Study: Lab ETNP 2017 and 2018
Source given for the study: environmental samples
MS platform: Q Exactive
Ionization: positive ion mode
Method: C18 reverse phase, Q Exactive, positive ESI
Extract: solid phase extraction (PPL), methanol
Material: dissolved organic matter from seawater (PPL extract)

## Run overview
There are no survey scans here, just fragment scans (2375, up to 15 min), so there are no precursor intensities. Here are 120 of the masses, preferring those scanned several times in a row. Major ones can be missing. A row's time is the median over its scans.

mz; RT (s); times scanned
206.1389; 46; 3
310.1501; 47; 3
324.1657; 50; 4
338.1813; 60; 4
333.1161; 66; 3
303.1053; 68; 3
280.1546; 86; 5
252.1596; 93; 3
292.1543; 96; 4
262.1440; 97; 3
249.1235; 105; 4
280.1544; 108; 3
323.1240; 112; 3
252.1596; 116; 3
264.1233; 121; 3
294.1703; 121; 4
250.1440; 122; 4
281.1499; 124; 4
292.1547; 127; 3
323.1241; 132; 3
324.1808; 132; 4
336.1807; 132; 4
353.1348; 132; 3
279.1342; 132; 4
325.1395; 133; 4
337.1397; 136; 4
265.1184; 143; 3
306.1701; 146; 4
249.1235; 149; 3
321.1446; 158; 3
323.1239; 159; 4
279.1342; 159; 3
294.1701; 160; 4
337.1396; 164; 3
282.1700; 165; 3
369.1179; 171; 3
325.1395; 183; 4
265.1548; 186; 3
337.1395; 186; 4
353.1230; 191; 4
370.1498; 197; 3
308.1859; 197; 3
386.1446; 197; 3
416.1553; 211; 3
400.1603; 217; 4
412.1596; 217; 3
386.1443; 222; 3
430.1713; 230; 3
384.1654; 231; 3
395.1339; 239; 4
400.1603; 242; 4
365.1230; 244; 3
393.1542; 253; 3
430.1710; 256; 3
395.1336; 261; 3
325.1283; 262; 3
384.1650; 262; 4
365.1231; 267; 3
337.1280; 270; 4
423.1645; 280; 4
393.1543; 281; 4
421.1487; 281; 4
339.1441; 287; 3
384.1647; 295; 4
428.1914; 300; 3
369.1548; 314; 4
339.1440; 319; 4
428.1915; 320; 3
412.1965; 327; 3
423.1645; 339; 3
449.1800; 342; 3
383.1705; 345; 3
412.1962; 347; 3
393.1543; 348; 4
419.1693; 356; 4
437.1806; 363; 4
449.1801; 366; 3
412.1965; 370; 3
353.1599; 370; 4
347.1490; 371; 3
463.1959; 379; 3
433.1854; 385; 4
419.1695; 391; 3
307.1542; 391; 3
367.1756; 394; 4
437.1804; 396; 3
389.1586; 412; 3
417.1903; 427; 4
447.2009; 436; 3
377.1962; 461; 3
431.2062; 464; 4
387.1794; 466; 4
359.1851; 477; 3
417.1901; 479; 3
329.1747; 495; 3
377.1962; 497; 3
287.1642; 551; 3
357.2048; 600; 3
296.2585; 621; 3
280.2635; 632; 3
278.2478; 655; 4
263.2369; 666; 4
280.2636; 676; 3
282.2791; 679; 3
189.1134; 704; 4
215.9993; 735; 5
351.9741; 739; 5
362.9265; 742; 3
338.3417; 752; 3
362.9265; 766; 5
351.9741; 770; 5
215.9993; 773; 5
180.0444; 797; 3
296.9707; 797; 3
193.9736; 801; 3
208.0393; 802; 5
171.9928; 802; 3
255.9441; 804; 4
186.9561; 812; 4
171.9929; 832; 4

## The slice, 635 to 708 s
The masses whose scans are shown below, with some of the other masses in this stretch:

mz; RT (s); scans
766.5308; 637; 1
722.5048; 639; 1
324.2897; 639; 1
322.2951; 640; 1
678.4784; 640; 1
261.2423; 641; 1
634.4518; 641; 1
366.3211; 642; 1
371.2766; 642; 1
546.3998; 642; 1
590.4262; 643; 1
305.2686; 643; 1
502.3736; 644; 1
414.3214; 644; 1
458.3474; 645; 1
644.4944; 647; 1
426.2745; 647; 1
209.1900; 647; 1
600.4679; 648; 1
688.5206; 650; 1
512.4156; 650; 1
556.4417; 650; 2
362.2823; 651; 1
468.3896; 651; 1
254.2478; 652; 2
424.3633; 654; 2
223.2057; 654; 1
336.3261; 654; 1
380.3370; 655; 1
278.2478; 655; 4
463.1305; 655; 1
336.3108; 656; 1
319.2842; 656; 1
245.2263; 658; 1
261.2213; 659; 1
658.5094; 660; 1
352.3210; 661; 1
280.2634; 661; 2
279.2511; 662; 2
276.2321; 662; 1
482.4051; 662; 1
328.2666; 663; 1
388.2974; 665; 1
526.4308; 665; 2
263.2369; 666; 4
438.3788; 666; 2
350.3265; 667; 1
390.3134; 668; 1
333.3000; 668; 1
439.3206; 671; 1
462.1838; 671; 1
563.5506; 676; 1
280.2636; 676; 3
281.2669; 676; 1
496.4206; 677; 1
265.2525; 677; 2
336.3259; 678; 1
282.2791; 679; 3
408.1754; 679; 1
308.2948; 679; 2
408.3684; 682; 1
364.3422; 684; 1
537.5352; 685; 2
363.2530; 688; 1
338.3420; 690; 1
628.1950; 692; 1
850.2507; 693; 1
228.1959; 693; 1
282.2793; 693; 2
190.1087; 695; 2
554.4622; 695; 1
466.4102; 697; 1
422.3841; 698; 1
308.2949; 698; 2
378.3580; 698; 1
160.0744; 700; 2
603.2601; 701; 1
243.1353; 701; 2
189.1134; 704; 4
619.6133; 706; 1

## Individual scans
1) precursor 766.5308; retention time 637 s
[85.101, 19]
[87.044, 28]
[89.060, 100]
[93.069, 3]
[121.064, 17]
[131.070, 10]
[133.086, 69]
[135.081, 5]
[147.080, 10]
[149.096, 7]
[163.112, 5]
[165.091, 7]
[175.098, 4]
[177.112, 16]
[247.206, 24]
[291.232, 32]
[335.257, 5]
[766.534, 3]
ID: [M+NH4]+ of C39H72O13; a weak lead is CCCCCCCCCc1ccc(OCCOCCOCCOCCOCCOCCOCCOCCOCCOCCOCCOCCO)cc1 or something close to it. Confidence 0.52.
Chance of each structure for C39H72O13 [M+NH4]+:
- CCCCCCCCCc1ccc(OCCOCCOCCOCCOCCOCCOCCOCCOCCOCCOCCOCCO)cc1, p=33%
- CCCCCCC(C)(C)c1ccc(OCCOCCOCCOCCOCCOCCOCCOCCOCCOCCOCCOCCO)cc1, p=4%
- none of these, p=63%
Annotated peaks:
- 85.101: C6H13+
- 87.044: C4H7O2+
- 89.060: C4H9O2+
- 121.064: C8H9O+
- 131.070: C6H11O3+
- 133.086: C6H13O3+
- 135.081: C9H11O+
- 147.080: C10H11O+
- 149.096: C10H13O+
- 163.112: C11H15O+
- 165.091: C10H13O2+
- 175.098: C8H15O4+
- 177.112: C8H17O4+
- 247.206: C17H27O+
- 291.232: C19H31O2+
- 335.257: C21H35O3+
- 766.534: precursor

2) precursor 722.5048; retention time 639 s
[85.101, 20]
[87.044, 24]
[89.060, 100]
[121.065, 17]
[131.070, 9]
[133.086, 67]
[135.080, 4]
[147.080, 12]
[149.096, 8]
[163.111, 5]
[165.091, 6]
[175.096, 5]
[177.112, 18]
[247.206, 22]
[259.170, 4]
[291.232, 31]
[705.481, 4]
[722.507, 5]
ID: [M+NH4]+ of C37H68O12; a weak lead is CCCCCCCCCc1ccc(OCCOCCOCCOCCOCCOCCOCCOCCOCCOCCOCCO)cc1 or something close to it. Confidence 0.52. Likely class: Phenol ethers.
Chance of each structure for C37H68O12 [M+NH4]+:
- CCCCCCCCCc1ccc(OCCOCCOCCOCCOCCOCCOCCOCCOCCOCCOCCO)cc1, p=37%
- CCCCCCC(C)(C)c1ccc(OCCOCCOCCOCCOCCOCCOCCOCCOCCOCCOCCO)cc1, p=11%
- CCC(C)CCC(CC)c1ccc(OCCOCCOCCOCCOCCOCCOCCOCCOCCOCCOCCO)cc1, p=6%
- none of these, p=46%
Annotated peaks:
- 85.101: C6H13+
- 87.044: C4H7O2+
- 89.060: C4H9O2+
- 121.065: C8H9O+
- 131.070: C6H11O3+
- 133.086: C6H13O3+
- 135.080: C9H11O+
- 147.080: C10H11O+
- 149.096: C10H13O+
- 163.111: C11H15O+
- 165.091: C10H13O2+
- 175.096: C8H15O4+
- 177.112: C8H17O4+
- 247.206: C17H27O+
- 259.170: C17H23O2+
- 291.232: C19H31O2+
- 705.481: C37H69O12+
- 722.507: precursor

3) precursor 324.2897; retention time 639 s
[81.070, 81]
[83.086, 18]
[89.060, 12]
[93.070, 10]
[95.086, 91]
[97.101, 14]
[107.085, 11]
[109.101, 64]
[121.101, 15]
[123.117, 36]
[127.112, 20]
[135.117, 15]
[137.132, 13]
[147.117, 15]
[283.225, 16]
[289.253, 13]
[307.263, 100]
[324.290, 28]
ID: The ion is C20H38NO2+. Confidence 1.00.
Annotated peaks:
- 81.070: C6H9+
- 83.086: C6H11+
- 93.070: C7H9+
- 95.086: C7H11+
- 97.101: C7H13+
- 107.085: C8H11+
- 109.101: C8H13+
- 121.101: C9H13+
- 123.117: C9H15+
- 127.112: C8H15O+
- 135.117: C10H15+
- 137.132: C10H17+
- 147.117: C11H15+
- 289.253: C20H33O+
- 307.263: C20H35O2+
- 324.290: precursor

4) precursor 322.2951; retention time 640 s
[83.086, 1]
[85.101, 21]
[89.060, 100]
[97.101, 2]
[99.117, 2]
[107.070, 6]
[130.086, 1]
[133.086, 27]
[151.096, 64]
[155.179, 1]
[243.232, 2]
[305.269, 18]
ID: [M+NH4]+ of C17H36O4; a weak lead is 2-[2-(2-undecoxyethoxy)ethoxy]ethanol, CCCCCCCCCCCOCCOCCOCCO or something close to it. Confidence 0.69. Likely class: Organooxygen compounds.
Annotated peaks:
- 85.101: C6H13+
- 107.070: C4H11O3+
- 151.096: C6H15O4+
- 305.269: C17H37O4+

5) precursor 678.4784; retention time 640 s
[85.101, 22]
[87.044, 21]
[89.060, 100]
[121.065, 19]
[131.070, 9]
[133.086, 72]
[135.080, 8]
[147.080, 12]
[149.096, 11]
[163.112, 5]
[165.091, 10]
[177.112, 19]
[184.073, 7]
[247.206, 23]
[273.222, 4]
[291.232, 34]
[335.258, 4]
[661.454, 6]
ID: [M+NH4]+ of C35H64O11; a weak lead is CCCCCCCCCc1ccc(OCCOCCOCCOCCOCCOCCOCCOCCOCCOCCO)cc1 or something close to it. Confidence 0.52. Likely class: Phenol ethers.
Chance of each structure for C35H64O11 [M+NH4]+:
- CCCCCCCCCc1ccc(OCCOCCOCCOCCOCCOCCOCCOCCOCCOCCO)cc1, p=18%
- CCCCCCC(C)(C)c1ccc(OCCOCCOCCOCCOCCOCCOCCOCCOCCOCCO)cc1, p=14%
- CC(C)CC(C)CC(C)c1ccc(OCCOCCOCCOCCOCCOCCOCCOCCOCCOCCO)cc1, p=6%
- none of these, p=62%
Annotated peaks:
- 85.101: C6H13+
- 87.044: C4H7O2+
- 89.060: C4H9O2+
- 121.065: C8H9O+
- 131.070: C6H11O3+
- 133.086: C6H13O3+
- 135.080: C9H11O+
- 147.080: C10H11O+
- 149.096: C10H13O+
- 163.112: C11H15O+
- 165.091: C10H13O2+
- 177.112: C8H17O4+
- 247.206: C17H27O+
- 291.232: C19H31O2+
- 661.454: C35H65O11+

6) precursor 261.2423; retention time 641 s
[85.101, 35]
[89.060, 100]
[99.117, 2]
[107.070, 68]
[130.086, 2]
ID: [M+H]+ of C15H32O3; probably 2-(2-undecoxyethoxy)ethanol, CCCCCCCCCCCOCCOCCO or a near isomer. Confidence 0.72. Likely class: Organooxygen compounds.
Annotated peaks:
- 85.101: C6H13+
- 107.070: C4H11O3+

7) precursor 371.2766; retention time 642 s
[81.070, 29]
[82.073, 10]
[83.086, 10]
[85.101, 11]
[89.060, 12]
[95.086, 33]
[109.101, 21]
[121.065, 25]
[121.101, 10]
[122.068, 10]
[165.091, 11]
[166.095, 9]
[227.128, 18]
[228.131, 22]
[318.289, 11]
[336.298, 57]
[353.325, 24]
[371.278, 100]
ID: The ion is C19H40NaO5+. This ion alone may not settle the call.

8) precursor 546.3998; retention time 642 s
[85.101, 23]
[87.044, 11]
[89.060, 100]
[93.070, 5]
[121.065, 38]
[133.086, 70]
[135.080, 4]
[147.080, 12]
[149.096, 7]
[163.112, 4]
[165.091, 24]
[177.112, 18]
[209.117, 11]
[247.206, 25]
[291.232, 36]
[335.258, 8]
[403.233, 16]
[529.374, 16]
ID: [M+NH4]+ of C29H52O8; a weak lead is CCCCCCCCCc1ccc(OCCOCCOCCOCCOCCOCCOCCO)cc1 or something close to it. Confidence 0.52. Likely class: Benzene and substituted derivatives.
Chance of each structure for C29H52O8 [M+NH4]+:
- CCCCCCCCCc1ccc(OCCOCCOCCOCCOCCOCCOCCO)cc1, p=22%
- CCCCCCC(C)(C)c1ccc(OCCOCCOCCOCCOCCOCCOCCO)cc1, p=18%
- none of these, p=60%
Annotated peaks:
- 85.101: C6H13+
- 87.044: C4H7O2+
- 93.070: C7H9+
- 121.065: C8H9O+
- 135.080: C9H11O+
- 147.080: C10H11O+
- 149.096: C10H13O+
- 163.112: C11H15O+
- 165.091: C10H13O2+
- 209.117: C12H17O3+
- 247.206: C17H27O+
- 291.232: C19H31O2+
- 403.233: C20H35O8+
- 529.374: C29H53O8+

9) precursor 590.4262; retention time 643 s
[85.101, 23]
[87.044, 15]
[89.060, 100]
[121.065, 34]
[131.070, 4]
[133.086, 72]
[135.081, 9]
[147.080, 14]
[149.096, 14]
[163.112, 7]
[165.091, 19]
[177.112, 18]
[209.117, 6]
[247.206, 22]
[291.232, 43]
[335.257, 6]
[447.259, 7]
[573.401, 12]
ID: [M+NH4]+ of C31H56O9; a weak lead is CCCCCCCCCc1ccc(OCCOCCOCCOCCOCCOCCOCCOCCO)cc1 or something close to it. Confidence 0.52. Likely class: Phenol ethers.
Chance of each structure for C31H56O9 [M+NH4]+:
- CCCCCCCCCc1ccc(OCCOCCOCCOCCOCCOCCOCCOCCO)cc1, p=30%
- CCCCCCC(C)(C)c1ccc(OCCOCCOCCOCCOCCOCCOCCOCCO)cc1, p=20%
- none of these, p=50%
Annotated peaks:
- 85.101: C6H13+
- 87.044: C4H7O2+
- 121.065: C8H9O+
- 131.070: C6H11O3+
- 135.081: C9H11O+
- 147.080: C10H11O+
- 149.096: C10H13O+
- 163.112: C11H15O+
- 165.091: C10H13O2+
- 209.117: C12H17O3+
- 247.206: C17H27O+
- 291.232: C19H31O2+
- 447.259: C22H39O9+
- 573.401: C31H57O9+

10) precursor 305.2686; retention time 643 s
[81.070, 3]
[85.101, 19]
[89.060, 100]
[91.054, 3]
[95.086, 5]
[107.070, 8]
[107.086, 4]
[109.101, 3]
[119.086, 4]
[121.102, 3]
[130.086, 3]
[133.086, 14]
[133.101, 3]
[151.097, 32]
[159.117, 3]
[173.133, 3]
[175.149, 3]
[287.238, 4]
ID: Appears at about the same time as scan 4, and together they fit one molecule, C17H36O4, as [M+NH4]+ there and [M+H]+ here. [M+H]+ of C17H36O4; a weak lead is 2-[2-(2-undecoxyethoxy)ethoxy]ethanol, CCCCCCCCCCCOCCOCCOCCO or something close to it. Confidence 0.69. Likely class: Organooxygen compounds.
Annotated peaks:
- 85.101: C6H13+
- 95.086: C7H11+
- 107.070: C4H11O3+
- 151.097: C6H15O4+

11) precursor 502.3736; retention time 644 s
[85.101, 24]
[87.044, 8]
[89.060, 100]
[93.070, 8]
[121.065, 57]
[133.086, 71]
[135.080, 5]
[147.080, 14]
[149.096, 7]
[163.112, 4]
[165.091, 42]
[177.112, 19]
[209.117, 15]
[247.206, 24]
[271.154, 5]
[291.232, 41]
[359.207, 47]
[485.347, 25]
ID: C27H52NO7+; most likely C27H48O7 as [M+NH4]+. No structure assigned. Confidence 1.00. Likely class: Benzene and substituted derivatives.
Chance of each structure for C27H48O7 [M+NH4]+:
- CCCCCCC(C)(C)c1ccc(OCCOCCOCCOCCOCCOCCO)cc1, p=21%
- CCCCCCCCCc1ccc(OCCOCCOCCOCCOCCOCCO)cc1, p=14%
- none of these, p=65%
Annotated peaks:
- 85.101: C6H13+
- 87.044: C4H7O2+
- 93.070: C7H9+
- 121.065: C8H9O+
- 135.080: C9H11O+
- 147.080: C10H11O+
- 149.096: C10H13O+
- 163.112: C11H15O+
- 165.091: C10H13O2+
- 209.117: C12H17O3+
- 247.206: C17H27O+
- 271.154: C14H23O5+
- 359.207: C18H31O7+
- 485.347: C27H49O7+

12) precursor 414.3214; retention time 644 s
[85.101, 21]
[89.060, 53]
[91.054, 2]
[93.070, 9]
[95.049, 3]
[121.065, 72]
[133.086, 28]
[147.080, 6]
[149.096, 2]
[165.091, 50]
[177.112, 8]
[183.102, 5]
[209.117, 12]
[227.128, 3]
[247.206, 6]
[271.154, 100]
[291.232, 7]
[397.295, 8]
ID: C23H44NO5+; most likely C23H40O5 as [M+NH4]+. No structure assigned. Confidence 1.00.
Annotated peaks:
- 85.101: C6H13+
- 93.070: C7H9+
- 121.065: C8H9O+
- 147.080: C10H11O+
- 165.091: C10H13O2+
- 183.102: C10H15O3+
- 209.117: C12H17O3+
- 271.154: C14H23O5+
- 397.295: C23H41O5+

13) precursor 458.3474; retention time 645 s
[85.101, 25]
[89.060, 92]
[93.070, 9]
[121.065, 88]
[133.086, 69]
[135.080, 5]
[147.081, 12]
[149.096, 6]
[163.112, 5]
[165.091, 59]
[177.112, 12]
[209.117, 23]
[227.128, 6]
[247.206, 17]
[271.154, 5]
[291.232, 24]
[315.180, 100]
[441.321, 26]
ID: C25H48NO6+; most likely C25H44O6 as [M+NH4]+. No structure assigned. Confidence 1.00. Likely class: Benzene and substituted derivatives.
Chance of each structure for C25H44O6 [M+NH4]+:
- CCCCCCC(C)(C)c1ccc(OCCOCCOCCOCCOCCO)cc1, p=28%
- CCCCCCCCCc1ccc(OCCOCCOCCOCCOCCO)cc1, p=14%
- none of these, p=58%
Annotated peaks:
- 85.101: C6H13+
- 93.070: C7H9+
- 121.065: C8H9O+
- 135.080: C9H11O+
- 147.081: C10H11O+
- 149.096: C10H13O+
- 163.112: C11H15O+
- 165.091: C10H13O2+
- 209.117: C12H17O3+
- 227.128: C12H19O4+
- 247.206: C17H27O+
- 271.154: C14H23O5+
- 315.180: C16H27O6+
- 441.321: C25H45O6+

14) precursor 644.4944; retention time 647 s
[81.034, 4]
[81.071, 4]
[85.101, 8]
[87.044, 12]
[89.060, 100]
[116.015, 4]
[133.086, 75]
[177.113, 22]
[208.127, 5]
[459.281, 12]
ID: C32H70NO11+; most likely C32H66O11 as [M+NH4]+. No structure assigned. Confidence 0.89. Likely class: Organooxygen compounds.
Chance of each structure for C32H66O11 [M+NH4]+:
- CCCCCCCCCCCCOCCOCCOCCOCCOCCOCCOCCOCCOCCOCCO, p=37%
- CC(C)CC(C)CC(CC(C)C)OCCOCCOCCOCCOCCOCCOCCOCCOCCOCCO, p=6%
- CCCCCCCCCCC(C)OCCOCCOCCOCCOCCOCCOCCOCCOCCOCCO (in silico), p=4%
- none of these, p=53%
Annotated peaks:
- 81.034: C5H5O+
- 81.071: C6H9+
- 85.101: C6H13+
- 87.044: C4H7O2+
- 89.060: C4H9O2+
- 133.086: C6H13O3+
- 177.113: C8H17O4+
- 459.281: C20H43O11+

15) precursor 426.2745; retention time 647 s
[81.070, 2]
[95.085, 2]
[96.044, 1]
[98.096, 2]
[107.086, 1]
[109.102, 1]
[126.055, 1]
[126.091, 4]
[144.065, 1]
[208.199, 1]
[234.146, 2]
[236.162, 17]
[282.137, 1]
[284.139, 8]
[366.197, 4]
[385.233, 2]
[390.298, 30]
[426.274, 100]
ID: Losses from the precursor: HCl to 390.298. Small ions: 126.091 C7H12NO+, 98.096 C6H12N+, 95.085 C7H11+, 81.070 C6H9+.

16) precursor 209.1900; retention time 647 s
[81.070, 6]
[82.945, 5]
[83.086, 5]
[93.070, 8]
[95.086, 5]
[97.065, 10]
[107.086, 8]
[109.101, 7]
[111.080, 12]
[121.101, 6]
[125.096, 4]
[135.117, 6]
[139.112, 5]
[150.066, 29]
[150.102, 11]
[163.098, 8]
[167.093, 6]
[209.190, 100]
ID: C14H25O+; most likely C14H24O as [M+H]+. No structure assigned. Confidence 0.89.
Annotated peaks:
- 81.070: C6H9+
- 83.086: C6H11+
- 93.070: C7H9+
- 95.086: C7H11+
- 97.065: C6H9O+
- 107.086: C8H11+
- 109.101: C8H13+
- 111.080: C7H11O+
- 121.101: C9H13+
- 125.096: C8H13O+
- 135.117: C10H15+
- 139.112: C9H15O+
- 209.190: precursor

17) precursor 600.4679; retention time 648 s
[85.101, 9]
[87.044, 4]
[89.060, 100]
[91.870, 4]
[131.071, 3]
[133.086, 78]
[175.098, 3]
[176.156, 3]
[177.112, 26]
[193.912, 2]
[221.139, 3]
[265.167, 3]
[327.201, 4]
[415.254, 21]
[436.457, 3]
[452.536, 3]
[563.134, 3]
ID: [M+NH4]+ of C30H62O10; probably Polidocanol, CCCCCCCCCCCCOCCOCCOCCOCCOCCOCCOCCOCCOCCO or a near isomer. Confidence 0.85. Likely class: Organooxygen compounds.
Annotated peaks:
- 85.101: C6H13+
- 89.060: C4H9O2+
- 133.086: C6H13O3+
- 177.112: C8H17O4+
- 327.201: C14H31O8+
- 415.254: C18H39O10+

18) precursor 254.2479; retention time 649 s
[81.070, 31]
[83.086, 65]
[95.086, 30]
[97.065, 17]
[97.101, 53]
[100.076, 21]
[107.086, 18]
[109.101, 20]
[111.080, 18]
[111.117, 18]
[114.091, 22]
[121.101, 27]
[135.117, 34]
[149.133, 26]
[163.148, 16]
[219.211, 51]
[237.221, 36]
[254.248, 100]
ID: C16H32NO+; most likely C16H31NO as [M+H]+. No structure assigned. Confidence 0.74. Likely class: Fatty Acyls.
Annotated peaks:
- 81.070: C6H9+
- 83.086: C6H11+
- 95.086: C7H11+
- 97.065: C6H9O+
- 97.101: C7H13+
- 100.076: C5H10NO+
- 107.086: C8H11+
- 109.101: C8H13+
- 111.080: C7H11O+
- 111.117: C8H15+
- 114.091: C6H12NO+
- 121.101: C9H13+
- 135.117: C10H15+
- 219.211: C16H27+
- 237.221: C16H29O+
- 254.248: precursor

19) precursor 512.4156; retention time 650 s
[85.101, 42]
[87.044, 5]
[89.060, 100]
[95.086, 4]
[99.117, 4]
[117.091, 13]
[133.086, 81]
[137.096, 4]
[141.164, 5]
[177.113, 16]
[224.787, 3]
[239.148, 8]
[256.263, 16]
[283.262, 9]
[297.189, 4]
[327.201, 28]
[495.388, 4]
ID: [M+NH4]+ of C26H54O8; a weak lead is Dodecylheptaglycol, CCCCCCCCCCCCOCCOCCOCCOCCOCCOCCOCCO or something close to it. Confidence 0.68. Likely class: Organooxygen compounds.
Annotated peaks:
- 85.101: C6H13+
- 87.044: C4H7O2+
- 89.060: C4H9O2+
- 95.086: C7H11+
- 117.091: C6H13O2+
- 133.086: C6H13O3+
- 141.164: C10H21+
- 177.113: C8H17O4+
- 256.263: C16H34NO+
- 327.201: C14H31O8+
- 495.388: C26H55O8+

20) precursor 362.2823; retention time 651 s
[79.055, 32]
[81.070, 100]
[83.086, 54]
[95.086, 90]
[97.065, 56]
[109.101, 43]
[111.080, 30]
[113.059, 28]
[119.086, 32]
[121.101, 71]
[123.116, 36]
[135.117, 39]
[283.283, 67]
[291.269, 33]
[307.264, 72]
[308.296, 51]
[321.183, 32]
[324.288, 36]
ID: Small ions: 135.117 C10H15+, 123.116 C9H15+, 121.101 C9H13+, 119.086 C9H11+, 113.059 C6H9O2+, 111.080 C7H11O+, 109.101 C8H13+, 97.065 C6H9O+, 95.086 C7H11+, 83.086 C6H11+, 81.070 C6H9+, 79.055 C6H7+.

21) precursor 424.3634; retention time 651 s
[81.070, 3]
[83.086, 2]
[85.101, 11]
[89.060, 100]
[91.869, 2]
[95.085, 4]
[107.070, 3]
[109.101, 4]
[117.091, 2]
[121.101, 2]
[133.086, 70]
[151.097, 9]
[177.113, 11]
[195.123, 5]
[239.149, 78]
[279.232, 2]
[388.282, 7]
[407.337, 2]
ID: [M+NH4]+ of C22H46O6; probably Laureth-5, CCCCCCCCCCCCOCCOCCOCCOCCOCCO or a near isomer. Confidence 0.80. Likely class: Organooxygen compounds.
Annotated peaks:
- 85.101: C6H13+
- 109.101: C8H13+
- 151.097: C6H15O4+
- 195.123: C8H19O5+
- 239.149: C10H23O6+

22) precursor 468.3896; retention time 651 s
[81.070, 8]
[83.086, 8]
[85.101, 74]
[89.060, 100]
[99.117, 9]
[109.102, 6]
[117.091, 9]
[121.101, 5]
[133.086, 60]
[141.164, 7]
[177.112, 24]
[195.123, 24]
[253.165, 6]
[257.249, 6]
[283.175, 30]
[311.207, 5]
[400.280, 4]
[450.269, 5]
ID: C24H54NO7+; most likely C24H50O7 as [M+NH4]+. No structure assigned. Confidence 0.80. Likely class: Organooxygen compounds.
Chance of each structure for C24H50O7 [M+NH4]+:
- Hexaethylene glycol monododecyl ether, CCCCCCCCCCCCOCCOCCOCCOCCOCCOCCO, p=38%
- CCCCCCCCCCC(C)OCCOCCOCCOCCOCCOCCO (in silico), p=5%
- none of these, p=57%
Annotated peaks:
- 81.070: C6H9+
- 83.086: C6H11+
- 85.101: C6H13+
- 99.117: C7H15+
- 109.102: C8H13+
- 117.091: C6H13O2+
- 121.101: C9H13+
- 141.164: C10H21+
- 195.123: C8H19O5+
- 253.165: C11H25O6+
- 283.175: C12H27O7+
- 311.207: C14H31O7+

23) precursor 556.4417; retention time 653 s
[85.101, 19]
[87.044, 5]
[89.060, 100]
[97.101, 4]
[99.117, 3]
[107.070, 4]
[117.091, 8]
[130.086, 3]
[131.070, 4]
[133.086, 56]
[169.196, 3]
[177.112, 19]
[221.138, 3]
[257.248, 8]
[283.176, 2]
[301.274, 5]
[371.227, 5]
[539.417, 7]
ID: [M+NH4]+ of C28H58O9; a weak lead is Octaethylene glycol monododecyl ether, CCCCCCCCCCCCOCCOCCOCCOCCOCCOCCOCCOCCO or something close to it. Confidence 0.58. Likely class: Organooxygen compounds.
Annotated peaks:
- 85.101: C6H13+
- 87.044: C4H7O2+
- 89.060: C4H9O2+
- 117.091: C6H13O2+
- 131.070: C6H11O3+
- 133.086: C6H13O3+
- 177.112: C8H17O4+
- 257.248: C16H33O2+
- 301.274: C18H37O3+
- 371.227: C16H35O9+
- 539.417: C28H59O9+

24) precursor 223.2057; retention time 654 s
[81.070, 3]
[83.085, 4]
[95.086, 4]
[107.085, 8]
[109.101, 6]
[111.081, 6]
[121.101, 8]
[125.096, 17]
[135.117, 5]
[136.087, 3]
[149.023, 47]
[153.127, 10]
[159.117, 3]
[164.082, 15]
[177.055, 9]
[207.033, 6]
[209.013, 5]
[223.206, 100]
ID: The ion is C15H27O+. A better scan would help confirm this.

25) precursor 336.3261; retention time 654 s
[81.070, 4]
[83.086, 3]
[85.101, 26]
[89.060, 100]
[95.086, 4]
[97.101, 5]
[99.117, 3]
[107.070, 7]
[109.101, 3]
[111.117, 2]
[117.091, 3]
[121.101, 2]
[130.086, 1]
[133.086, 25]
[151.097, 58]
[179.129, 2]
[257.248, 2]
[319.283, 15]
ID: Best ion formula, uncertain: C22H42NO+. A better scan would help confirm this. Some main peaks are unassigned, so the spectrum may be mixed.

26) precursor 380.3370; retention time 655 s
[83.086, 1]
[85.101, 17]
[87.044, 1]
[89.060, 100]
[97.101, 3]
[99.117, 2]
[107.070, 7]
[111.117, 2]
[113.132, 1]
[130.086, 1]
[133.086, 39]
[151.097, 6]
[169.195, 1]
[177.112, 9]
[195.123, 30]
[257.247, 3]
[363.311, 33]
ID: [M+NH4]+ of C20H42O5; probably 3,6,9,12-Tetraoxatetracosan-1-ol, CCCCCCCCCCCCOCCOCCOCCOCCO or a near isomer. Confidence 0.83. Likely class: Organooxygen compounds.
Annotated peaks:
- 85.101: C6H13+
- 107.070: C4H11O3+
- 151.097: C6H15O4+
- 195.123: C8H19O5+
- 363.311: C20H43O5+

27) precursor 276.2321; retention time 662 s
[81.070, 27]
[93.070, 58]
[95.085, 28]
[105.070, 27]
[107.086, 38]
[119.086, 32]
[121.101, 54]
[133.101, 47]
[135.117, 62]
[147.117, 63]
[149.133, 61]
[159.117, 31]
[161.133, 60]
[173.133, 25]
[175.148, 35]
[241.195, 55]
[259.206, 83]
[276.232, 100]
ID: The ion is C18H30NO+. Confidence 0.98.
Annotated peaks:
- 81.070: C6H9+
- 93.070: C7H9+
- 95.085: C7H11+
- 105.070: C8H9+
- 107.086: C8H11+
- 119.086: C9H11+
- 121.101: C9H13+
- 133.101: C10H13+
- 135.117: C10H15+
- 147.117: C11H15+
- 149.133: C11H17+
- 159.117: C12H15+
- 161.133: C12H17+
- 173.133: C13H17+
- 175.148: C13H19+
- 241.195: C18H25+
- 259.206: C18H27O+
- 276.232: precursor

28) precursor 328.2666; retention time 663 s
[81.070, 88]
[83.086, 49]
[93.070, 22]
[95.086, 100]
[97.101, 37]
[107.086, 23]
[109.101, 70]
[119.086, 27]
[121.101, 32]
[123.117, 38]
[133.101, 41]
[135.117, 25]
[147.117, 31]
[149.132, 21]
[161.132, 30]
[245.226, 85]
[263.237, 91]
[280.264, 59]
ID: C19H38NOS+ fits the precursor's mass; [M+H]+ of C19H37NOS. Structure not assigned.
Annotated peaks:
- 81.070: C6H9+
- 83.086: C6H11+
- 93.070: C7H9+
- 95.086: C7H11+
- 97.101: C7H13+
- 107.086: C8H11+
- 109.101: C8H13+
- 119.086: C9H11+
- 121.101: C9H13+
- 123.117: C9H15+
- 133.101: C10H13+
- 135.117: C10H15+
- 147.117: C11H15+
- 149.132: C11H17+
- 161.132: C12H17+
- 245.226: C18H29+
- 263.237: C18H31O+
- 280.264: C18H34NO+

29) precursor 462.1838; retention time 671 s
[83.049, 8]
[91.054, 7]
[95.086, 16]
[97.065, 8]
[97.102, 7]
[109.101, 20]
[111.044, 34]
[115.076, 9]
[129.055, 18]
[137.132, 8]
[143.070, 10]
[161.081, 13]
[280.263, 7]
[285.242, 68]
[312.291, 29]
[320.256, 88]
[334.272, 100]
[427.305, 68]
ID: Small ions: 143.070 C7H11O3+, 137.132 C10H17+, 129.055 C6H9O3+, 115.076 C6H11O2+, 111.044 C6H7O2+, 109.101 C8H13+, 97.102 C7H13+, 97.065 C6H9O+, 95.086 C7H11+, 91.054 C7H7+, 83.049 C5H7O+.

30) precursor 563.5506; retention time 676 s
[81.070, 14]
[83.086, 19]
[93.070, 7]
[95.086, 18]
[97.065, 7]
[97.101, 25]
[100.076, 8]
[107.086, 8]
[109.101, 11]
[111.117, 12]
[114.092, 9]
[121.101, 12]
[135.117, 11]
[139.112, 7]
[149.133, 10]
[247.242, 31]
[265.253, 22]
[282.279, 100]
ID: The ion is C36H71N2O2+. Confidence 1.00. Likely class: Fatty Acyls.
Annotated peaks:
- 81.070: C6H9+
- 83.086: C6H11+
- 93.070: C7H9+
- 95.086: C7H11+
- 97.065: C6H9O+
- 97.101: C7H13+
- 100.076: C5H10NO+
- 107.086: C8H11+
- 109.101: C8H13+
- 111.117: C8H15+
- 114.092: C6H12NO+
- 121.101: C9H13+
- 135.117: C10H15+
- 139.112: C9H15O+
- 149.133: C11H17+
- 247.242: C18H31+
- 265.253: C18H33O+
- 282.279: C18H36NO+

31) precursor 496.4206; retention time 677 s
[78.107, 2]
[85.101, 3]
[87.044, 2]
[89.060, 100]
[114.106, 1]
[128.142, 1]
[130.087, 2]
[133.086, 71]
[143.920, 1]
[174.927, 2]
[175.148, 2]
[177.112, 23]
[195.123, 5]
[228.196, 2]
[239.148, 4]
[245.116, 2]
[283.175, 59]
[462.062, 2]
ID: C26H58NO7+; most likely C26H54O7 as [M+NH4]+. No structure assigned. Confidence 0.92. Likely class: Organooxygen compounds.
Annotated peaks:
- 195.123: C8H19O5+
- 283.175: C12H27O7+

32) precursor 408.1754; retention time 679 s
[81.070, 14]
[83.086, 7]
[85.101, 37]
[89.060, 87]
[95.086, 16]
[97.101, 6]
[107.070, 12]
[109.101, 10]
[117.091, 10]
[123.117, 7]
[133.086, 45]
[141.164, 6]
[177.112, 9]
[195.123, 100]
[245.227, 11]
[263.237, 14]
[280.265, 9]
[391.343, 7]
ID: Small ions: 141.164 C10H21+, 133.086 C6H13O3+, 123.117 C9H15+, 117.091 C6H13O2+, 109.101 C8H13+, 107.070 C4H11O3+, 97.101 C7H13+, 95.086 C7H11+, 89.060 C4H9O2+, 85.101 C6H13+, 83.086 C6H11+, 81.070 C6H9+. Commonly read as 133.086 (polyethylene glycol unit), 89.060 (polyethylene glycol unit), though other structures fit.

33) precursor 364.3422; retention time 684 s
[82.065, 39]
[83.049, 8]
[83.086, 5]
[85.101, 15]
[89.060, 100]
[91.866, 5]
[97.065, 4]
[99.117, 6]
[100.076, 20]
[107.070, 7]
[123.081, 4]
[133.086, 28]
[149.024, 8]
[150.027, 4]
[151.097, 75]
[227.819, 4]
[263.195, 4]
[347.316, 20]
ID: The ion is C20H46NO4+. Confidence 1.00. Likely class: Organooxygen compounds.
Annotated peaks:
- 83.049: C5H7O+
- 83.086: C6H11+
- 85.101: C6H13+
- 97.065: C6H9O+
- 99.117: C7H15+
- 107.070: C4H11O3+
- 151.097: C6H15O4+
- 347.316: C20H43O4+

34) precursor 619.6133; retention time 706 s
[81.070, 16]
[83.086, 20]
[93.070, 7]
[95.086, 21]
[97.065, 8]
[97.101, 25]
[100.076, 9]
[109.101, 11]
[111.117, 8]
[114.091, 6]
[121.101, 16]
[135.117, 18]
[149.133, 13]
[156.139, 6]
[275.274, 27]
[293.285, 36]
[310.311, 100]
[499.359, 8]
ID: The ion is C40H79N2O2+. Confidence 0.93.
Annotated peaks:
- 81.070: C6H9+
- 83.086: C6H11+
- 93.070: C7H9+
- 95.086: C7H11+
- 97.065: C6H9O+
- 97.101: C7H13+
- 100.076: C5H10NO+
- 109.101: C8H13+
- 111.117: C8H15+
- 114.091: C6H12NO+
- 121.101: C9H13+
- 135.117: C10H15+
- 149.133: C11H17+
- 156.139: C9H18NO+
- 275.274: C20H35+
- 293.285: C20H37O+
- 310.311: C20H40NO+

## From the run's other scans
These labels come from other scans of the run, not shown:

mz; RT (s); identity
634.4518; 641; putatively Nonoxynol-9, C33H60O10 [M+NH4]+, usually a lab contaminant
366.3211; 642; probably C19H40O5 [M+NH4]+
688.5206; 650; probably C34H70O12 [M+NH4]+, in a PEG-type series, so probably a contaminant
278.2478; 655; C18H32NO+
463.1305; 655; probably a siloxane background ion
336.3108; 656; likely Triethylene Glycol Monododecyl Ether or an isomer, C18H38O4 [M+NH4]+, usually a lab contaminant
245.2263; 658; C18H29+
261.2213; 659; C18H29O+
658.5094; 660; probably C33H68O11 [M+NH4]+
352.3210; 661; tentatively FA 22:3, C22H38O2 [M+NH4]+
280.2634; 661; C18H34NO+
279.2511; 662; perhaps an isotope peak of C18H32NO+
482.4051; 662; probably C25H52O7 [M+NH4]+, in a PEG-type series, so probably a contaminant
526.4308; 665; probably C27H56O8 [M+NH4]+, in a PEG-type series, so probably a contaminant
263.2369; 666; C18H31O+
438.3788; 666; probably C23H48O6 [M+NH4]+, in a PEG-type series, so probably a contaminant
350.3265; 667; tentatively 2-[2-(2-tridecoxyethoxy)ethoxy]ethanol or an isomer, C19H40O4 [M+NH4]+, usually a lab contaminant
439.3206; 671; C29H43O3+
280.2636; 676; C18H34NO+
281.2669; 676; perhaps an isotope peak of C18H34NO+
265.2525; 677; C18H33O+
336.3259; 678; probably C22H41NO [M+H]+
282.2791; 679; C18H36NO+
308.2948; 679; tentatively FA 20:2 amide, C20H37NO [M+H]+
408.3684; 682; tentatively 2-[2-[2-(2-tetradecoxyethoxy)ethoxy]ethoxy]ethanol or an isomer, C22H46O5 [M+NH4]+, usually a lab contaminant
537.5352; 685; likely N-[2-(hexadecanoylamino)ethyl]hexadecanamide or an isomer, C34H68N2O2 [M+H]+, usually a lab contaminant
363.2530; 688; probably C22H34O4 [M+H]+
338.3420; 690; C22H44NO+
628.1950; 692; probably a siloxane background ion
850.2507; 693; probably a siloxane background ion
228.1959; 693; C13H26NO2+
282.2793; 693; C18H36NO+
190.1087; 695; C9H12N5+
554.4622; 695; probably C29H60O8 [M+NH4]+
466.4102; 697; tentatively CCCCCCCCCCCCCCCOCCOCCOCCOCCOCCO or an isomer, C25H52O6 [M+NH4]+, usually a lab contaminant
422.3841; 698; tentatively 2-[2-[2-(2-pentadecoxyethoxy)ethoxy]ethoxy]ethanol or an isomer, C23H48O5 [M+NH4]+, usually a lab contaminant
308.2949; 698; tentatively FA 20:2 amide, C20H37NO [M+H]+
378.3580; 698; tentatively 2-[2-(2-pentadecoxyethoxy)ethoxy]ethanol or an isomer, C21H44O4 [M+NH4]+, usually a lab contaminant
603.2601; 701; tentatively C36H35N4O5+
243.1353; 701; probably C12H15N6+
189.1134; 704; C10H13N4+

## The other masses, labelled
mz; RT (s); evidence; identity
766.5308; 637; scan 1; tentatively CCCCCCCCCc1ccc(OCCOCCOCCOCCOCCOCCOCCOCCOCCOCCOCCOCCO)cc1 or an isomer, C39H72O13 [M+NH4]+, usually a lab contaminant
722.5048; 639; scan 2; tentatively CCCCCCCCCc1ccc(OCCOCCOCCOCCOCCOCCOCCOCCOCCOCCOCCO)cc1 or an isomer, C37H68O12 [M+NH4]+, usually a lab contaminant
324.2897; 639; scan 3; C20H38NO2+
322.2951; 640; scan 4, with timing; probably [M+NH4]+ of the molecule that gives 305.2686 (tentatively 2-[2-(2-undecoxyethoxy)ethoxy]ethanol or an isomer), usually a lab contaminant
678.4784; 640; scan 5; tentatively CCCCCCCCCc1ccc(OCCOCCOCCOCCOCCOCCOCCOCCOCCOCCO)cc1 or an isomer, C35H64O11 [M+NH4]+, usually a lab contaminant
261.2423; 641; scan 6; likely 2-(2-undecoxyethoxy)ethanol or an isomer, C15H32O3 [M+H]+, usually a lab contaminant
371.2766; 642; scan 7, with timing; probably [M+Na]+ of the molecule that gives 366.3211 (C19H40O5)
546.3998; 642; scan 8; tentatively CCCCCCCCCc1ccc(OCCOCCOCCOCCOCCOCCOCCO)cc1 or an isomer, C29H52O8 [M+NH4]+, usually a lab contaminant
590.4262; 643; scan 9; tentatively CCCCCCCCCc1ccc(OCCOCCOCCOCCOCCOCCOCCOCCO)cc1 or an isomer, C31H56O9 [M+NH4]+, usually a lab contaminant
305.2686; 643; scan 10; tentatively 2-[2-(2-undecoxyethoxy)ethoxy]ethanol or an isomer, C17H36O4 [M+H]+, usually a lab contaminant
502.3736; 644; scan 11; probably C27H48O7 [M+NH4]+, in a PEG-type series, so probably a contaminant
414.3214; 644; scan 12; probably C23H40O5 [M+NH4]+, in a PEG-type series, so probably a contaminant
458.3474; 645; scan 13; probably C25H44O6 [M+NH4]+, in a PEG-type series, so probably a contaminant
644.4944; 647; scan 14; probably C32H66O11 [M+NH4]+, in a PEG-type series, so probably a contaminant
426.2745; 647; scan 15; no label
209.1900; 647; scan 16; probably C14H24O [M+H]+
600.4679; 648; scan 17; likely Polidocanol or an isomer, C30H62O10 [M+NH4]+, usually a lab contaminant
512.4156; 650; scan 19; tentatively Dodecylheptaglycol or an isomer, C26H54O8 [M+NH4]+, usually a lab contaminant
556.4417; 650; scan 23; tentatively Octaethylene glycol monododecyl ether or an isomer, C28H58O9 [M+NH4]+, usually a lab contaminant
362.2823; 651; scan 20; no label
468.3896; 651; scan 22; probably C24H50O7 [M+NH4]+, in a PEG-type series, so probably a contaminant
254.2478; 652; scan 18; probably C16H31NO [M+H]+
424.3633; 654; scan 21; likely Laureth-5 or an isomer, C22H46O6 [M+NH4]+, usually a lab contaminant
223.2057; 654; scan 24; probably C15H27O+
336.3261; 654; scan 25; tentatively C22H42NO+ (the spectrum may be mixed)
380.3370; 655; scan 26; likely 3,6,9,12-Tetraoxatetracosan-1-ol or an isomer, C20H42O5 [M+NH4]+, usually a lab contaminant
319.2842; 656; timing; probably [M+H]+ of the molecule that gives 336.3108 (likely Triethylene Glycol Monododecyl Ether or an isomer), usually a lab contaminant
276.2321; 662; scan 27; C18H30NO+
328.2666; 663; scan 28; probably C19H37NOS [M+H]+
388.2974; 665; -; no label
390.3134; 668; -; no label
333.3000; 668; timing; probably [M+H]+ of the molecule that gives 350.3265 (tentatively 2-[2-(2-tridecoxyethoxy)ethoxy]ethanol or an isomer), usually a lab contaminant
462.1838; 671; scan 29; no label
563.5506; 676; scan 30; C36H71N2O2+
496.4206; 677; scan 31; probably C26H54O7 [M+NH4]+, in a PEG-type series, so probably a contaminant
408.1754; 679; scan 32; no label
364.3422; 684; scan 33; C20H46NO4+, in a PEG-type series, so probably a contaminant
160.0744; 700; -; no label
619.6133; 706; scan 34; C40H79N2O2+

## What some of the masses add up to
- At 642 s, 2 masses probably come from one molecule, C19H40O5: 366.3211 [M+NH4]+ and 371.2766 [M+Na]+.
- At 643 s, 2 masses probably come from one molecule, tentatively 2-[2-(2-undecoxyethoxy)ethoxy]ethanol or an isomer (C17H36O4), usually a lab contaminant: 305.2686 [M+H]+ and 322.2951 [M+NH4]+.
- At 656 s, 2 masses probably come from one molecule, likely Triethylene Glycol Monododecyl Ether or an isomer (C18H38O4), usually a lab contaminant: 336.3108 [M+NH4]+ and 319.2842 [M+H]+.
- At 667 s, 2 masses probably come from one molecule, tentatively 2-[2-(2-tridecoxyethoxy)ethoxy]ethanol or an isomer (C19H40O4), usually a lab contaminant: 350.3265 [M+NH4]+ and 333.3000 [M+H]+.